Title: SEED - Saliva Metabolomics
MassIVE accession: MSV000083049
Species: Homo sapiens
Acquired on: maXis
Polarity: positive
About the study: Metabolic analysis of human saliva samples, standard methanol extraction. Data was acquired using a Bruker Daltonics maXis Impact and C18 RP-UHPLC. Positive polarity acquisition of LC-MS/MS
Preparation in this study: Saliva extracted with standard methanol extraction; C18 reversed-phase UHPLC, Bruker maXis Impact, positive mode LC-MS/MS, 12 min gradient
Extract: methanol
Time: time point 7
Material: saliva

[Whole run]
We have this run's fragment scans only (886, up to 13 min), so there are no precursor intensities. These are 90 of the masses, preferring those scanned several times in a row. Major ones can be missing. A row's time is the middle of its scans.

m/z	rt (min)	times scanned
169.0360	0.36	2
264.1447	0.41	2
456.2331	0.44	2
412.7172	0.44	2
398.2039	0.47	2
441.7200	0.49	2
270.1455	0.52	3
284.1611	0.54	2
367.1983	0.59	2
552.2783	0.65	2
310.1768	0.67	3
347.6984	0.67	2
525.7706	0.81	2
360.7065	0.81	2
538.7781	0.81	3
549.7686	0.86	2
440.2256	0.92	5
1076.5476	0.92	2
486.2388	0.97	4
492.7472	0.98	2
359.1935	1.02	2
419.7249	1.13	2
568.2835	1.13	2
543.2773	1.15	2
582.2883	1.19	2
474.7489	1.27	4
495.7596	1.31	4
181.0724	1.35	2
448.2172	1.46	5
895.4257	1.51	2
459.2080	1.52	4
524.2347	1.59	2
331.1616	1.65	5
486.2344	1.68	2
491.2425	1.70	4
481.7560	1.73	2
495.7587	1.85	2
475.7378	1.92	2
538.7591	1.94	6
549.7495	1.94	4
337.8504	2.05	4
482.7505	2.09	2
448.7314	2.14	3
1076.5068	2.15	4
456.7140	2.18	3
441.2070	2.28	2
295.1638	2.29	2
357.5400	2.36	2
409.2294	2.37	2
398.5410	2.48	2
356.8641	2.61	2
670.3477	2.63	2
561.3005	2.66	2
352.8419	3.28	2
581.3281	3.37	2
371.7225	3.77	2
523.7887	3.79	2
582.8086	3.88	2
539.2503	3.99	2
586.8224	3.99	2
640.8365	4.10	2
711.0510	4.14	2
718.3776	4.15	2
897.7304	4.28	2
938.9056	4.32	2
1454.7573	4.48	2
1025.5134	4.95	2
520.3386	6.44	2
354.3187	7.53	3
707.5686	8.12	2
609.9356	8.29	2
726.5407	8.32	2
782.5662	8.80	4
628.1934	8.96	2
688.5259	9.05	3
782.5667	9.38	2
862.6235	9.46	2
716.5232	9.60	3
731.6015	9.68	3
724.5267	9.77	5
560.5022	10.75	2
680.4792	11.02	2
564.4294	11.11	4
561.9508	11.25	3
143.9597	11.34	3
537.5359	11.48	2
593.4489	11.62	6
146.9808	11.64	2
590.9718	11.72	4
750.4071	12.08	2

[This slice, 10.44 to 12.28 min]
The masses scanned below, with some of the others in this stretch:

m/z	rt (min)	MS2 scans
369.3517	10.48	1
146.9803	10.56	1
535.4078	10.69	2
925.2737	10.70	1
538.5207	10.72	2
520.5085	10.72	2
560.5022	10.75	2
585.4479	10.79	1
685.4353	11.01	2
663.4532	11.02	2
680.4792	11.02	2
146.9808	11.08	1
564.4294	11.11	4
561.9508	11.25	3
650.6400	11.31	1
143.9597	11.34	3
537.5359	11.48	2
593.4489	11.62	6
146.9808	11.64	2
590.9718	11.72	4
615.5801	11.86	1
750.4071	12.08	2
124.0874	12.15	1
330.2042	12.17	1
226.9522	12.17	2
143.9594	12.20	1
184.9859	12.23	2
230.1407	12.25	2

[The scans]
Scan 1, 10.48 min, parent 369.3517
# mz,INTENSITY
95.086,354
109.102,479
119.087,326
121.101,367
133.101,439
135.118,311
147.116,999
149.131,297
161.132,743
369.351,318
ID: The ion is C27H45+. Confidence 1.00. Likely class: Steroids and steroid derivatives.
Annotated peaks:
  95.086 C7H11+
  109.102 C8H13+
  119.087 C9H11+
  121.101 C9H13+
  133.101 C10H13+
  135.118 C10H15+
  147.116 C11H15+
  149.131 C11H17+
  161.132 C12H17+
  369.351 C27H45+ precursor

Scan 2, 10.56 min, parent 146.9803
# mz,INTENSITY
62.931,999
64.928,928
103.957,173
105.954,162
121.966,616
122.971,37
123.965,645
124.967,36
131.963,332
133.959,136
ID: Reads as inorganic or metal-containing ion. Confidence 0.80.

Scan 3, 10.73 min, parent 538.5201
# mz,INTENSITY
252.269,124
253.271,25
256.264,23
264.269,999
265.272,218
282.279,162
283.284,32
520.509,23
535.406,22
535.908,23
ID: [M+H]+ of Cer 18:1;O2/16:0, C34H67NO3 (rule-based lipid annotation). Double-bond positions are not determined.
Annotated peaks:
  252.269 C17H34N+
  264.269 C18H34N+
  282.279 C18H36NO+

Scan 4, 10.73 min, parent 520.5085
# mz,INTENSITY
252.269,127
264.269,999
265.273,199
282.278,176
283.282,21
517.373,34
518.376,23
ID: Comes out with scan 3, and together they fit one molecule, C34H67NO3, as [M+H]+ there and [M+H-H2O]+ here. [M+H-H2O]+ of Cer 18:1;O2/16:0, C34H67NO3 (rule-based lipid annotation).
Annotated peaks:
  252.269 C17H34N+
  264.269 C18H34N+
  282.278 C18H36NO+

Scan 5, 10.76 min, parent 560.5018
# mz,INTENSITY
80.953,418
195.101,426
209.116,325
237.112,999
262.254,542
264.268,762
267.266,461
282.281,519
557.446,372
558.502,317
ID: Elutes with scan 3, and together they fit one molecule, C34H67NO3, as [M+H]+ there and [M+Na]+ here. So this ion is probably C34H67NNaO3+.

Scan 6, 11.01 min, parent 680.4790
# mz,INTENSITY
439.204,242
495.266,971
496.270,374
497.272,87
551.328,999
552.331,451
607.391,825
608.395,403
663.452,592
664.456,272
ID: Ion formula probably C42H67NO4P+. Confidence 0.86. Likely class: Organic phosphoric acids and derivatives.
Annotated peaks:
  439.204 C26H32O4P+
  495.266 C30H40O4P+
  551.328 C34H48O4P+
  607.391 C38H56O4P+
  663.452 C42H64O4P+

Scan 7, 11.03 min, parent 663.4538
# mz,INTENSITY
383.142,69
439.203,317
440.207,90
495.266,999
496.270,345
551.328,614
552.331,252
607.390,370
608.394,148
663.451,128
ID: Neutral formula C42H63O4P ([M+H]+); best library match Tris(2,4-di-tert-butylphenyl)phosphate, SMILES CC(C)(C)c1ccc(OP(=O)(Oc2ccc(C(C)(C)C)cc2C(C)(C)C)Oc2ccc(C(C)(C)C)cc2C(C)(C)C)c(C(C)(C)C)c1. Belongs to Organic acids and derivatives / Organic phosphoric acids and derivatives.
Annotated peaks:
  383.142 C22H24O4P+
  439.203 C26H32O4P+
  495.266 C30H40O4P+
  551.328 C34H48O4P+
  607.390 C38H56O4P+
  663.451 C42H64O4P+ precursor

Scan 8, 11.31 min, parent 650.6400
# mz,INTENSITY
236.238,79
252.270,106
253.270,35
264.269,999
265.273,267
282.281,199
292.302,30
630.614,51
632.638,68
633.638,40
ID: [M+H]+ of C42H83NO3. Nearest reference: Cer 18:1;O2/24:0; the fit is partial. Class: ceramide.
Annotated peaks:
  252.270 C17H34N+
  264.269 C18H34N+
  282.281 C18H36NO+
  632.638 C42H82NO2+

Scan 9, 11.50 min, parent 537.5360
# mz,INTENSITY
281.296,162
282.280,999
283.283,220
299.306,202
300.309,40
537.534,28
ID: [M+H]+ of C34H68N2O2; a weak lead is N-[2-(hexadecanoylamino)ethyl]hexadecanamide, CCCCCCCCCCCCCCCC(=O)NCCNC(=O)CCCCCCCCCCCCCCC or something close to it. Confidence 0.68. Likely class: Fatty Acyls.
Annotated peaks:
  281.296 C18H37N2+
  282.280 C18H36NO+
  299.306 C18H39N2O+
  537.534 C34H69N2O2+ precursor

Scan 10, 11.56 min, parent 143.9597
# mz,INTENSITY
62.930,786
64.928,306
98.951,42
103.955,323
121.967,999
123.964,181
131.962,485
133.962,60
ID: Reads as inorganic or metal-containing ion. Confidence 0.80.

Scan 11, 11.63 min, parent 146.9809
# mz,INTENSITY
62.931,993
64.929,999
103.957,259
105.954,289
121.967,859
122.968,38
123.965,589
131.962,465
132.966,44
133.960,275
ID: Reads as inorganic or metal-containing ion. Confidence 0.80.

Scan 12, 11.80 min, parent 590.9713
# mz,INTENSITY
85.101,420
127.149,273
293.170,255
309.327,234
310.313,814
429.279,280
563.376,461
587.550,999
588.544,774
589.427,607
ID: By mass alone: 127.149 C9H19+, 85.101 C6H13+.

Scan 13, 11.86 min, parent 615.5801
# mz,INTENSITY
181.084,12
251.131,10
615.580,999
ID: The ion is C38H76N2NaO2+. This ion alone may not settle the call.

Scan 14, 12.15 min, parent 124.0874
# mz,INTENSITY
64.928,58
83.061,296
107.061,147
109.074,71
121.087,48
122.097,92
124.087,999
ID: The ion is C6H10N3+. Confidence 1.00. Likely class: Diazines.
Annotated peaks:
  83.061 C4H7N2+
  107.061 C6H7N2+
  124.087 C6H10N3+ precursor

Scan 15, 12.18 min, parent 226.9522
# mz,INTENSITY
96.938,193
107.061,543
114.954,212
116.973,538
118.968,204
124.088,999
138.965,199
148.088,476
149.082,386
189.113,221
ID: Reads as salt cluster ion. This scan alone may not settle the call. Confidence 0.78.

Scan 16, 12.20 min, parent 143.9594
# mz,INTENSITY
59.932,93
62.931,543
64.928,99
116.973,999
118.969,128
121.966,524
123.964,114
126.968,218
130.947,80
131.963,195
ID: Reads as inorganic or metal-containing ion. Confidence 0.80.

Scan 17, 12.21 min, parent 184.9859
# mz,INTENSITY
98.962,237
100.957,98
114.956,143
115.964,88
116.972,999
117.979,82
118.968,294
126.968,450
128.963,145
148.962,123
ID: Reads as inorganic or metal-containing ion. Confidence 0.80.

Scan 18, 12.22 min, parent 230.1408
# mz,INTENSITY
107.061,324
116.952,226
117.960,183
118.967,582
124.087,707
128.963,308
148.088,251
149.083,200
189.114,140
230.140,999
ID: Ion formula probably C12H16N5+. Confidence 0.82.
Annotated peaks:
  107.061 C6H7N2+
  124.087 C6H10N3+
  148.088 C8H10N3+
  149.083 C7H9N4+
  189.114 C10H13N4+
  230.140 C12H16N5+ precursor

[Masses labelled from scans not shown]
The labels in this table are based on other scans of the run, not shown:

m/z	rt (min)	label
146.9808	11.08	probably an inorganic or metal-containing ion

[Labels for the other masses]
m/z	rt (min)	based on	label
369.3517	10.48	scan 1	C27H45+
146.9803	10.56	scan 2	probably an inorganic or metal-containing ion
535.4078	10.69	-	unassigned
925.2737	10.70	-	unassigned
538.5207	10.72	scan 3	Cer 18:1;O2/16:0, C34H67NO3 [M+H]+
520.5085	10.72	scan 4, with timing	probably [M+H-H2O]+ of the molecule that gives 538.5207 (Cer 18:1;O2/16:0)
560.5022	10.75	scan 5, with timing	probably [M+Na]+ of the molecule that gives 538.5207 (Cer 18:1;O2/16:0)
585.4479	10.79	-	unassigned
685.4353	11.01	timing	probably [M+Na]+ of the molecule that gives 663.4532 (putatively Tris(2,4-di-tert-butylphenyl)phosphate), usually a lab contaminant
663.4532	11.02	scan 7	putatively Tris(2,4-di-tert-butylphenyl)phosphate, C42H63O4P [M+H]+, usually a lab contaminant
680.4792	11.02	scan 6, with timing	probably [M+NH4]+ of the molecule that gives 663.4532 (putatively Tris(2,4-di-tert-butylphenyl)phosphate), usually a lab contaminant
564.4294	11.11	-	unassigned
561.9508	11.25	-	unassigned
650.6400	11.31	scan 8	tentatively Cer 18:1;O2/24:0 or an isomer, C42H83NO3 [M+H]+
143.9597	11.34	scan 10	probably an inorganic or metal-containing ion
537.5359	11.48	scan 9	tentatively N-[2-(hexadecanoylamino)ethyl]hexadecanamide or an isomer, C34H68N2O2 [M+H]+, usually a lab contaminant
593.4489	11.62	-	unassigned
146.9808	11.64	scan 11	probably an inorganic or metal-containing ion
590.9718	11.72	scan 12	unassigned
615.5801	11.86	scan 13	probably C38H76N2NaO2+
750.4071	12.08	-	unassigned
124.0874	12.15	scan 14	C6H10N3+
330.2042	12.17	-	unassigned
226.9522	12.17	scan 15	probably a salt cluster ion
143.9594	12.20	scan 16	probably an inorganic or metal-containing ion
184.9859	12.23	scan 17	probably an inorganic or metal-containing ion
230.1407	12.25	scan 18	tentatively C12H16N5+

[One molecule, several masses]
- At 10.72 min, 3 masses probably come from one molecule, Cer 18:1;O2/16:0 (C34H67NO3): 538.5207 [M+H]+, 560.5022 [M+Na]+ and 520.5085 [M+H-H2O]+.
- At 11.02 min, 3 masses probably come from one molecule, putatively Tris(2,4-di-tert-butylphenyl)phosphate (C42H63O4P), usually a lab contaminant: 663.4532 [M+H]+, 685.4353 [M+Na]+ and 680.4792 [M+NH4]+.